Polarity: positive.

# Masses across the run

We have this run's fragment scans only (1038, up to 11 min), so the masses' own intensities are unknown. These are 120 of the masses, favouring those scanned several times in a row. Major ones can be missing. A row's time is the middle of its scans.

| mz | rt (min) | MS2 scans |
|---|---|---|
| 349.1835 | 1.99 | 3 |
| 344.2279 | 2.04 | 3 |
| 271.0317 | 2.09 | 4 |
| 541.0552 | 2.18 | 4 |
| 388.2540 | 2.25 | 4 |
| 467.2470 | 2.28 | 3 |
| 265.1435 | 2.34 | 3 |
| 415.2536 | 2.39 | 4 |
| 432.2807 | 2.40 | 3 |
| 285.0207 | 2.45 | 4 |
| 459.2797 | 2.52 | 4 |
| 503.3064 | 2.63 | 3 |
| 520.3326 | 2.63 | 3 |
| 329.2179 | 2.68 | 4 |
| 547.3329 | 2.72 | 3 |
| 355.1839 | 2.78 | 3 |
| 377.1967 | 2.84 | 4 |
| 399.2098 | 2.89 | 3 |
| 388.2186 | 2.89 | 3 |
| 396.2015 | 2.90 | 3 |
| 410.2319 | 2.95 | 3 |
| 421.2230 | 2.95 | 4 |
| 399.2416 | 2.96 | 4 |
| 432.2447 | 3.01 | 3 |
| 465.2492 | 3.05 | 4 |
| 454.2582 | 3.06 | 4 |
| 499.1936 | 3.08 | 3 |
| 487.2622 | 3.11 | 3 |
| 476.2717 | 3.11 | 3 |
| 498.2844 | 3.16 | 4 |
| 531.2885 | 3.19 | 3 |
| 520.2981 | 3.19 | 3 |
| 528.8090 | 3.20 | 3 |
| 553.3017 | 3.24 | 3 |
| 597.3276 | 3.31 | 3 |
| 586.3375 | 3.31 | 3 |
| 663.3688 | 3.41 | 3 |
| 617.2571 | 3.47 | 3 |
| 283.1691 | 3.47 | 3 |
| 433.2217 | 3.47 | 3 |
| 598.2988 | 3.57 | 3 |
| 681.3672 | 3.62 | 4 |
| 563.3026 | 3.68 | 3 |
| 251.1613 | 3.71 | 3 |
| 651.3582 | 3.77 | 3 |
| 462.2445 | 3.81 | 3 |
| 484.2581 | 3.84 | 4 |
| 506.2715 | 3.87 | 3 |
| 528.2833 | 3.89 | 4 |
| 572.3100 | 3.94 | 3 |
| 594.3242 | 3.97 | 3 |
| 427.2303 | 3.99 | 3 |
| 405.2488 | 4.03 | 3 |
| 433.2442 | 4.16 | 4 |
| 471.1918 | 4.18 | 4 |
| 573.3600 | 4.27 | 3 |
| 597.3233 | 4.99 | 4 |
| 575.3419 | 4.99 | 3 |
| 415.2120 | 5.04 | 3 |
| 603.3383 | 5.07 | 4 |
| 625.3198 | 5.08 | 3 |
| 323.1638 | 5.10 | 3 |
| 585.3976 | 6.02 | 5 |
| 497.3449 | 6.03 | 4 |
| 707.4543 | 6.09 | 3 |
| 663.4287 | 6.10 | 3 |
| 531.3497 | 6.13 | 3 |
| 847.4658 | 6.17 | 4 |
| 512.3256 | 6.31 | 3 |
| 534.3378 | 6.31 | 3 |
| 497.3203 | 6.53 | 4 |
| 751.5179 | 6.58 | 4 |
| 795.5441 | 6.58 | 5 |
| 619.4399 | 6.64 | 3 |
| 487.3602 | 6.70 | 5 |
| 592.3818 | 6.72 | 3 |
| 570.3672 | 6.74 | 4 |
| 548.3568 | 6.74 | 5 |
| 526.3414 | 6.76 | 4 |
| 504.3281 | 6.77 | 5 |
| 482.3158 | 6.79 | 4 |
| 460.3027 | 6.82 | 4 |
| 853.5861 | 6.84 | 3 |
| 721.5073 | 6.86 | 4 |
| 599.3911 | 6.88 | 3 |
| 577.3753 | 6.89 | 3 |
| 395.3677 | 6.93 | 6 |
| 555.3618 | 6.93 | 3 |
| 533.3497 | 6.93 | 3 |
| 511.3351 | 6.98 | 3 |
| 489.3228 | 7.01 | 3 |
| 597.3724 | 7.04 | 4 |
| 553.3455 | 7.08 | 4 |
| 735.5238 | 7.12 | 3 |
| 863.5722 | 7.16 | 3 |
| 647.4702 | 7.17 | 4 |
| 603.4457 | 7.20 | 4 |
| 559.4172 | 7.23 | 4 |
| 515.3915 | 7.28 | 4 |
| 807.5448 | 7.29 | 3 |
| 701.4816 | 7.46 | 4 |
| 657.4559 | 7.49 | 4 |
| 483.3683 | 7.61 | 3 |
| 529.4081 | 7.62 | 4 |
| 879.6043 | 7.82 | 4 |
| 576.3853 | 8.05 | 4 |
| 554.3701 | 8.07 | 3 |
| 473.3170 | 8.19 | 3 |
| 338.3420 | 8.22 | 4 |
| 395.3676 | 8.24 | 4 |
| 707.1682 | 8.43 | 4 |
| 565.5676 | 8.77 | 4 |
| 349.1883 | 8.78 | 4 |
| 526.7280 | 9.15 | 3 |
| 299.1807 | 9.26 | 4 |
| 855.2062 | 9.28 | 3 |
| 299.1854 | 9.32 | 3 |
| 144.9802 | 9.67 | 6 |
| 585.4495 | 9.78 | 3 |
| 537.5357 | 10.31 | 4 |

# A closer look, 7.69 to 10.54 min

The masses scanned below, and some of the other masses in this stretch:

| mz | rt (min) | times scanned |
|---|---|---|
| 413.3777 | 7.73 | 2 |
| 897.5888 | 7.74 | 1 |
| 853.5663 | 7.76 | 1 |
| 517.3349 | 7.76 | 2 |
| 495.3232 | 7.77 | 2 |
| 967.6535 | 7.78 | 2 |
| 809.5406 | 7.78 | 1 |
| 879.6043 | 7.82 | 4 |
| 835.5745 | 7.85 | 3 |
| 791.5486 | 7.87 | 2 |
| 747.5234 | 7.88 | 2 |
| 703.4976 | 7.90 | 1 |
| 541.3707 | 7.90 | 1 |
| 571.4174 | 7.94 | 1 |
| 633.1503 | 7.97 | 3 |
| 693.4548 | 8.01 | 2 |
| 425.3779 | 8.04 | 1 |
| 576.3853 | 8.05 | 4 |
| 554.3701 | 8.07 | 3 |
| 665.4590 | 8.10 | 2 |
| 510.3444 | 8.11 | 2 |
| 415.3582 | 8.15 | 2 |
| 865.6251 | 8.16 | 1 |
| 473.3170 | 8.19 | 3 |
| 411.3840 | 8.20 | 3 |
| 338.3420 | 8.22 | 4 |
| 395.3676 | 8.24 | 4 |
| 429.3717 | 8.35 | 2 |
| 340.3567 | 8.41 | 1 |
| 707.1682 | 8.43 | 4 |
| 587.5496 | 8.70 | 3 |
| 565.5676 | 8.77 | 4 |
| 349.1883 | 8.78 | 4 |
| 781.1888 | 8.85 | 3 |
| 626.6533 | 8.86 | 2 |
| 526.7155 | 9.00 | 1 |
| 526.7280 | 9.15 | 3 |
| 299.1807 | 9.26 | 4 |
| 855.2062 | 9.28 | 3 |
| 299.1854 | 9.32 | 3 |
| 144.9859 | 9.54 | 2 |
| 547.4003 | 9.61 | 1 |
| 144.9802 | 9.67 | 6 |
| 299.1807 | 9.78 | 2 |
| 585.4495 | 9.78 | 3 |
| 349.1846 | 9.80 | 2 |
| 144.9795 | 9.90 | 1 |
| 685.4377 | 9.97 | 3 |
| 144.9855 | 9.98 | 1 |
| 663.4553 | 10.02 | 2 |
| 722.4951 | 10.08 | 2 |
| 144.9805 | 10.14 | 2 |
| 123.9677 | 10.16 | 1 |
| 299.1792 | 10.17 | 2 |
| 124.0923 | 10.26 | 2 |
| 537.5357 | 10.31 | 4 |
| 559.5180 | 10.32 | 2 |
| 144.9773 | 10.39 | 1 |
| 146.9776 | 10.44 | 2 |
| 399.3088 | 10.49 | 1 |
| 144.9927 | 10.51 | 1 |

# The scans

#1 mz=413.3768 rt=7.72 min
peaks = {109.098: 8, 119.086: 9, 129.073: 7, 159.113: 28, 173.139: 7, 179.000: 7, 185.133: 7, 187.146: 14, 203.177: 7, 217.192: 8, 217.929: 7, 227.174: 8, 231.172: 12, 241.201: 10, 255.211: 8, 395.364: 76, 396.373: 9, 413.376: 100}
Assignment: Tentative composition C29H49O+.

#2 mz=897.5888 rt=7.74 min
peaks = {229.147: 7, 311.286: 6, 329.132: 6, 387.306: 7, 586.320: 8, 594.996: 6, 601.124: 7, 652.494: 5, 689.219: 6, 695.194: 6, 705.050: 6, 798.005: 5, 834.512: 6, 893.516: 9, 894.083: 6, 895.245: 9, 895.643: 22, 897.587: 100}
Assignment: Tentative composition C44H90KO15+. This ion alone may not settle the call.

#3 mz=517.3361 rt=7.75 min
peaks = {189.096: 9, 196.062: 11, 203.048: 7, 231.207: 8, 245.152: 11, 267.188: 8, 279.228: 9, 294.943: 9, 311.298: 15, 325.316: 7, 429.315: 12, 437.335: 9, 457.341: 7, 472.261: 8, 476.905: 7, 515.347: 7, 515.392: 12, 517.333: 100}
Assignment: Tentative composition C27H49O9+. A better scan would help confirm this.

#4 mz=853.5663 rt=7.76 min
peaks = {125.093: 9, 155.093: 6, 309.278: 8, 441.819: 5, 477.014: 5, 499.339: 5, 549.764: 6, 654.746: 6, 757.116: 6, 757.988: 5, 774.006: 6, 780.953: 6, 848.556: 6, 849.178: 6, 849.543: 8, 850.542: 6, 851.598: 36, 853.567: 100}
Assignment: Tentative composition C42H86KO14+. This ion alone may not settle the call.

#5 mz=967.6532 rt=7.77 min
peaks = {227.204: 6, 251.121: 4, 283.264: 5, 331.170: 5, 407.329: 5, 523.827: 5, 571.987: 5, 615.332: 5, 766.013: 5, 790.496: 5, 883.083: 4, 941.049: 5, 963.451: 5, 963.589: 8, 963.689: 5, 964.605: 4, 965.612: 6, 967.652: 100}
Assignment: Tentative composition C48H96NaO17+. This ion alone may not settle the call.

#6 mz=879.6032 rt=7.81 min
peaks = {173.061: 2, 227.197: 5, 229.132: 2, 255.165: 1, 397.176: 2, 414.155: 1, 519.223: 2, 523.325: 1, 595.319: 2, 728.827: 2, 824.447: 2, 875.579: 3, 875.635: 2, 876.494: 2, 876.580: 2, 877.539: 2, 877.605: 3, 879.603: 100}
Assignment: Tentative composition C44H88NaO15+. This ion alone may not settle the call.

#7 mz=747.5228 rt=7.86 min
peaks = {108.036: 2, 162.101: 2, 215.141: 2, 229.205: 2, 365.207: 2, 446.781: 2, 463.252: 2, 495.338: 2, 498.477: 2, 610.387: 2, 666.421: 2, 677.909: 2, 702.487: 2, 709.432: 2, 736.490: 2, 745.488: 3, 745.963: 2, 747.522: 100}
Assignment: Tentative composition C38H76NaO12+. A better scan would help confirm this.

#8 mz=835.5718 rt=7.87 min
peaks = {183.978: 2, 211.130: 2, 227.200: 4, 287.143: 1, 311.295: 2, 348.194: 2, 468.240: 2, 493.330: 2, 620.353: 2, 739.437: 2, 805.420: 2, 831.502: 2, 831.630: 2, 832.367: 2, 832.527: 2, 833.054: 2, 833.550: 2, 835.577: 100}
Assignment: Tentative composition C42H84NaO14+. This ion alone may not settle the call.

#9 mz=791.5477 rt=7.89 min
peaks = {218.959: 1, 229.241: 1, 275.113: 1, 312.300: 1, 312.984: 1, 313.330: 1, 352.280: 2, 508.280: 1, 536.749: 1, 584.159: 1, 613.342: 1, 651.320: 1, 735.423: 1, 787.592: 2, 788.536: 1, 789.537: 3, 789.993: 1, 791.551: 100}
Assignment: Ion formula C40H80NaO13+; adduct and structure open. This ion alone may not settle the call.

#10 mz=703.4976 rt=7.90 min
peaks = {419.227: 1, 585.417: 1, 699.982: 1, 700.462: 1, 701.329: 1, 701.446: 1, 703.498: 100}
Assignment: Tentative composition C36H72NaO11+. A better scan would help confirm this.

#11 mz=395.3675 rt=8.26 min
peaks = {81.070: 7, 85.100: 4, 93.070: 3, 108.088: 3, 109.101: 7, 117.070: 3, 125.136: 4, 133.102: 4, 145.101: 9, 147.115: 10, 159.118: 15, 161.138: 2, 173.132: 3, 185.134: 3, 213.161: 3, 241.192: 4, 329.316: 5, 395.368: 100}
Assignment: Tentative composition C29H47+.

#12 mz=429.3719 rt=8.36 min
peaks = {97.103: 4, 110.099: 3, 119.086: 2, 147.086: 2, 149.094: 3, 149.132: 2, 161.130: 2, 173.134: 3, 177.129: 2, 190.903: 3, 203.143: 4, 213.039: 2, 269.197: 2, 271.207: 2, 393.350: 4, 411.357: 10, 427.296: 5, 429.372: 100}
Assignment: Tentative composition C29H49O2+.

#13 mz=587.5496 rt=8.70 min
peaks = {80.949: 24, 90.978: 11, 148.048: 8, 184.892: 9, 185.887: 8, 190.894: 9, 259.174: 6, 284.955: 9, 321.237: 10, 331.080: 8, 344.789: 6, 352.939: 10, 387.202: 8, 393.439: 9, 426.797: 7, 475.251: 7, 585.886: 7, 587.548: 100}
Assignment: Tentative composition C36H72N2NaO2+. This ion alone may not settle the call.

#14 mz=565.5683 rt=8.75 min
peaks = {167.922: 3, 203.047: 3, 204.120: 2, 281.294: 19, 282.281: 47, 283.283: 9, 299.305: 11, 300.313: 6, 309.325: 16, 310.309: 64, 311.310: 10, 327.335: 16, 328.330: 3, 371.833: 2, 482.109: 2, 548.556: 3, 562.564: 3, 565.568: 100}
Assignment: [M+H]+ of C36H72N2O2; a weak lead is N-[2-(hexadecanoylamino)ethyl]octadecanamide, CCCCCCCCCCCCCCCCCC(=O)NCCNC(=O)CCCCCCCCCCCCCCC or something close to it. A better scan would help confirm this.
Peak assignments:
565.568 C36H73N2O2+ precursor
327.335 C20H43N2O+
310.309 C20H40NO+
309.325 C20H41N2+
299.305 C18H39N2O+
281.294 C18H37N2+

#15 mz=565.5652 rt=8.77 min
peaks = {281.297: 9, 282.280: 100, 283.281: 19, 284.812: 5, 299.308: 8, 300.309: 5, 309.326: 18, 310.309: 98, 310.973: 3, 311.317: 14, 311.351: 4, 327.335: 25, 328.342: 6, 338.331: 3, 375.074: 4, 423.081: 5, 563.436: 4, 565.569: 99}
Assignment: Ion formula C36H73N2O2+; adduct and structure open. A better scan would help confirm this.
Peak assignments:
565.569 C36H73N2O2+ precursor
327.335 C20H43N2O+
310.309 C20H40NO+
309.326 C20H41N2+

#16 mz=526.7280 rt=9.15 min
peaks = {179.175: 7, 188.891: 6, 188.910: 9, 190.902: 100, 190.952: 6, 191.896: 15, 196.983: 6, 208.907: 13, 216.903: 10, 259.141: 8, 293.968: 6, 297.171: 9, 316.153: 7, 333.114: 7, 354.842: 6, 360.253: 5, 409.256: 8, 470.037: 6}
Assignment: Likely inorganic or metal-containing ion. A better scan would help confirm this.

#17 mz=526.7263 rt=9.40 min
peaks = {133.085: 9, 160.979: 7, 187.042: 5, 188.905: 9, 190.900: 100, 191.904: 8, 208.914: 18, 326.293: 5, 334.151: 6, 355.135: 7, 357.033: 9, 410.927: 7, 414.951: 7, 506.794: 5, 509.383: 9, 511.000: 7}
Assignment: Likely inorganic or metal-containing ion.

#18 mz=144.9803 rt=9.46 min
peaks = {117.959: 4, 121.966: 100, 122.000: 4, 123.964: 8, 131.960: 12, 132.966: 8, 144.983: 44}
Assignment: Likely inorganic or metal-containing ion.

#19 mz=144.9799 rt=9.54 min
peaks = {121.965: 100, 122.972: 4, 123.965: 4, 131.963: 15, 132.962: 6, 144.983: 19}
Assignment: Likely inorganic or metal-containing ion. A better scan would help confirm this.

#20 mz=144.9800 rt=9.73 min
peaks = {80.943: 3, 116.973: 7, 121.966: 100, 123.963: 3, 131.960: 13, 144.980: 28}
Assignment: Likely inorganic or metal-containing ion.

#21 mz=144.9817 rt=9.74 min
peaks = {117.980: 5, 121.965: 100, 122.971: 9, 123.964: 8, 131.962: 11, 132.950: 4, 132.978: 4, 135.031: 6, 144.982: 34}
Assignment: Likely inorganic or metal-containing ion.

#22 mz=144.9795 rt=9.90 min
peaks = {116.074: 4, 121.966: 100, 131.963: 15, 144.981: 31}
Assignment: Likely inorganic or metal-containing ion. A better scan would help confirm this.

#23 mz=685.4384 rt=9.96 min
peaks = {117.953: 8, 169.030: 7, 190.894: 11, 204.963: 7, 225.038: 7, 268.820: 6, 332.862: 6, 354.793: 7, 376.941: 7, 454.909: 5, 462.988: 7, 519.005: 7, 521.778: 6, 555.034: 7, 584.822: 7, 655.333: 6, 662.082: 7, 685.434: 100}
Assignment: Tentative composition C42H63NaO4P+. This ion alone may not settle the call.

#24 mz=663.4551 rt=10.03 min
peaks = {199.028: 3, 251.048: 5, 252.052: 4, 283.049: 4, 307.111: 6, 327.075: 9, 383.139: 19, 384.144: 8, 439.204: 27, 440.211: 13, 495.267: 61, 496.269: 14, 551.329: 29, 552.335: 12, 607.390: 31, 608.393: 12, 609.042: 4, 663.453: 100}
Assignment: Likely Tris(2,4-di-tert-butylphenyl)phosphate, CC(C)(C)c1ccc(OP(=O)(Oc2ccc(C(C)(C)C)cc2C(C)(C)C)Oc2ccc(C(C)(C)C)cc2C(C)(C)C)c(C(C)(C)C)c1 (C42H63O4P, [M+H]+). Likely class: Organic phosphoric acids and derivatives.
Structure candidates for C42H63O4P [M+H]+, most likely first:
Tris(2,4-di-tert-butylphenyl)phosphate, CC(C)(C)c1ccc(OP(=O)(Oc2ccc(C(C)(C)C)cc2C(C)(C)C)Oc2ccc(C(C)(C)C)cc2C(C)(C)C)c(C(C)(C)C)c1, p=80%
something else, p=20%
Peak assignments:
663.453 C42H64O4P+ precursor
607.390 C38H56O4P+ (loss of C4H8)
551.329 C34H48O4P+ (loss of C8H16)
440.211 C26H33O4P+•
439.204 C26H32O4P+
383.139 C22H24O4P+
307.111 C23H15O+

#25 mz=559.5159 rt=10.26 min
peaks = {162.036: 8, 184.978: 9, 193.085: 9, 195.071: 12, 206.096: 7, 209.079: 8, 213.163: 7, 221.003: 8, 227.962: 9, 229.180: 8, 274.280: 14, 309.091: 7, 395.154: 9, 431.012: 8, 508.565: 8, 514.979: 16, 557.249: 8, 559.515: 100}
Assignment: Ion formula C34H68N2NaO2+; adduct and structure open. This ion alone may not settle the call.

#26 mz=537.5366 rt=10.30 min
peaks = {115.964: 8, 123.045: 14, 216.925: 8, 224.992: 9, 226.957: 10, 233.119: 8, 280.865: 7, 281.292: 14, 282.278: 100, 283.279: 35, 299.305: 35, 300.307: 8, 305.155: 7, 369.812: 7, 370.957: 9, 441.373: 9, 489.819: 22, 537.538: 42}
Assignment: Tentative composition C34H69N2O2+.
Structure candidates for C34H68N2O2 [M+H]+, most likely first:
N-[2-(hexadecanoylamino)ethyl]hexadecanamide, CCCCCCCCCCCCCCCC(=O)NCCNC(=O)CCCCCCCCCCCCCCC, p=38%
something else, p=62%
Peak assignments:
537.538 C34H69N2O2+ precursor
299.305 C18H39N2O+
282.278 C18H36NO+
123.045 C7H7O2+

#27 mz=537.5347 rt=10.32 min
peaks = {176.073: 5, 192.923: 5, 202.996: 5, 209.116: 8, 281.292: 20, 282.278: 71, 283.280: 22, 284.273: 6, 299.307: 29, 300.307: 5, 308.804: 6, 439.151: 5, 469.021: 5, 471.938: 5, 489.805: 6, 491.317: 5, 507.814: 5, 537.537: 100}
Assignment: Likely formula C34H68N2O2 ([M+H]+, ion C34H69N2O2+).

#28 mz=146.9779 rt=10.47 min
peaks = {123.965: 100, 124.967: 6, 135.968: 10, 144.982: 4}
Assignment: Likely inorganic or metal-containing ion. A better scan would help confirm this.

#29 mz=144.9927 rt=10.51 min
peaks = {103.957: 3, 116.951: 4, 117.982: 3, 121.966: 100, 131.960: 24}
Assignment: Likely inorganic or metal-containing ion.

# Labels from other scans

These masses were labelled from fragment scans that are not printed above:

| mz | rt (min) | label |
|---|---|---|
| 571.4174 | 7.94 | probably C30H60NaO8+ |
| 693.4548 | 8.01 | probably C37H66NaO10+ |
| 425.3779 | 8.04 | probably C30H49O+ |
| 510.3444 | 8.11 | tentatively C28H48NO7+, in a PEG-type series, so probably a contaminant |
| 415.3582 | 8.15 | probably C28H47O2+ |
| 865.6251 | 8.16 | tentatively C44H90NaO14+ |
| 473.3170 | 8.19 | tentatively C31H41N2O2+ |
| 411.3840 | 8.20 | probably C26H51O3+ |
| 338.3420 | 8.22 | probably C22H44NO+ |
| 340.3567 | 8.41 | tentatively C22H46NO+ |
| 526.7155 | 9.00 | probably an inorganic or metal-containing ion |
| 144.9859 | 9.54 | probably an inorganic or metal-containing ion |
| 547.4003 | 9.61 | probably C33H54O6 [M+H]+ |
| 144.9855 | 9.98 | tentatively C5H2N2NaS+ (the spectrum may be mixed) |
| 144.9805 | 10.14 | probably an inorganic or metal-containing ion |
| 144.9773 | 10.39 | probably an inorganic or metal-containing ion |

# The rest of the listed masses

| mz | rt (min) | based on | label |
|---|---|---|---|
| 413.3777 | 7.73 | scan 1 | tentatively C29H49O+ |
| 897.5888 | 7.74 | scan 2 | tentatively C44H90KO15+ |
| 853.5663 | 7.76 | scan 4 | tentatively C42H86KO14+, in a PEG-type series, so probably a contaminant |
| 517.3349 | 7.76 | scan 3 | tentatively C27H49O9+ |
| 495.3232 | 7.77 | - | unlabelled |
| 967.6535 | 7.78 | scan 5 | tentatively C48H96NaO17+ |
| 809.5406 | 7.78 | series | probably a PEG-type polymer or detergent, in a series with steps of C2H4O |
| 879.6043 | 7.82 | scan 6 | tentatively C44H88NaO15+ |
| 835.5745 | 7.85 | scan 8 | tentatively C42H84NaO14+ |
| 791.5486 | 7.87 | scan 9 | probably C40H80NaO13+ |
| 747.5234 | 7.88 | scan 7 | tentatively C38H76NaO12+ |
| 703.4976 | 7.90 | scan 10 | tentatively C36H72NaO11+ |
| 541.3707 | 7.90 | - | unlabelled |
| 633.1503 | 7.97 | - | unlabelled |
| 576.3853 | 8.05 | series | probably a PEG-type polymer or detergent, in a series with steps of C2H4O |
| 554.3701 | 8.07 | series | probably a PEG-type polymer or detergent, in a series with steps of C2H4O |
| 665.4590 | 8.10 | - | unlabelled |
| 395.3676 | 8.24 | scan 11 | tentatively C29H47+ |
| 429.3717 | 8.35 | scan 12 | tentatively C29H49O2+ |
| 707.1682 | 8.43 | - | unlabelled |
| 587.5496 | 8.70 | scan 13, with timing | probably [M+Na]+ of the molecule that gives 565.5676 (tentatively N-[2-(hexadecanoylamino)ethyl]octadecanamide or an isomer), usually a lab contaminant |
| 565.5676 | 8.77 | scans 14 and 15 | tentatively N-[2-(hexadecanoylamino)ethyl]octadecanamide or an isomer, C36H72N2O2 [M+H]+, usually a lab contaminant |
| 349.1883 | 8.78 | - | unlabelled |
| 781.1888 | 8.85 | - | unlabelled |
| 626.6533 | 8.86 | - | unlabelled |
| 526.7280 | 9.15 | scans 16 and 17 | probably an inorganic or metal-containing ion |
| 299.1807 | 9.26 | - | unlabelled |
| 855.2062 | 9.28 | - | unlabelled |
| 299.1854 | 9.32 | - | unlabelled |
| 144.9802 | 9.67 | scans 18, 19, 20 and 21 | probably an inorganic or metal-containing ion |
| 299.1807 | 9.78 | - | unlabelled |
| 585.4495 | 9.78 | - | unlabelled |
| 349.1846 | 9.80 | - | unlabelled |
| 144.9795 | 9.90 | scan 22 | probably an inorganic or metal-containing ion |
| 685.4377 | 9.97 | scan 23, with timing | probably [M+Na]+ of the molecule that gives 663.4553 (likely Tris(2,4-di-tert-butylphenyl)phosphate), usually a lab contaminant |
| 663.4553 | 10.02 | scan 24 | likely Tris(2,4-di-tert-butylphenyl)phosphate, C42H63O4P [M+H]+, usually a lab contaminant |
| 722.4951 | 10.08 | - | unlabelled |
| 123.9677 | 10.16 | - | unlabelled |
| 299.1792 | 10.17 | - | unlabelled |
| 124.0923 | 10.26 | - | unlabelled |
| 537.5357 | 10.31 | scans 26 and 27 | probably C34H68N2O2 [M+H]+ |
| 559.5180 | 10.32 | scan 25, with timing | probably [M+Na]+ of the molecule that gives 537.5357 (C34H68N2O2) |
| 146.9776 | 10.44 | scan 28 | probably an inorganic or metal-containing ion |
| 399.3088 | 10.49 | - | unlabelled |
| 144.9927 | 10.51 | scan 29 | probably an inorganic or metal-containing ion |

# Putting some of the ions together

- At 8.77 min, 2 masses probably come from one molecule, tentatively N-[2-(hexadecanoylamino)ethyl]octadecanamide or an isomer (C36H72N2O2), usually a lab contaminant: 565.5676 [M+H]+ and 587.5496 [M+Na]+.
- At 10.02 min, 2 masses probably come from one molecule, likely Tris(2,4-di-tert-butylphenyl)phosphate (C42H63O4P), usually a lab contaminant: 663.4553 [M+H]+ and 685.4377 [M+Na]+.
- At 10.31 min, 2 masses probably come from one molecule, C34H68N2O2: 537.5357 [M+H]+ and 559.5180 [M+Na]+.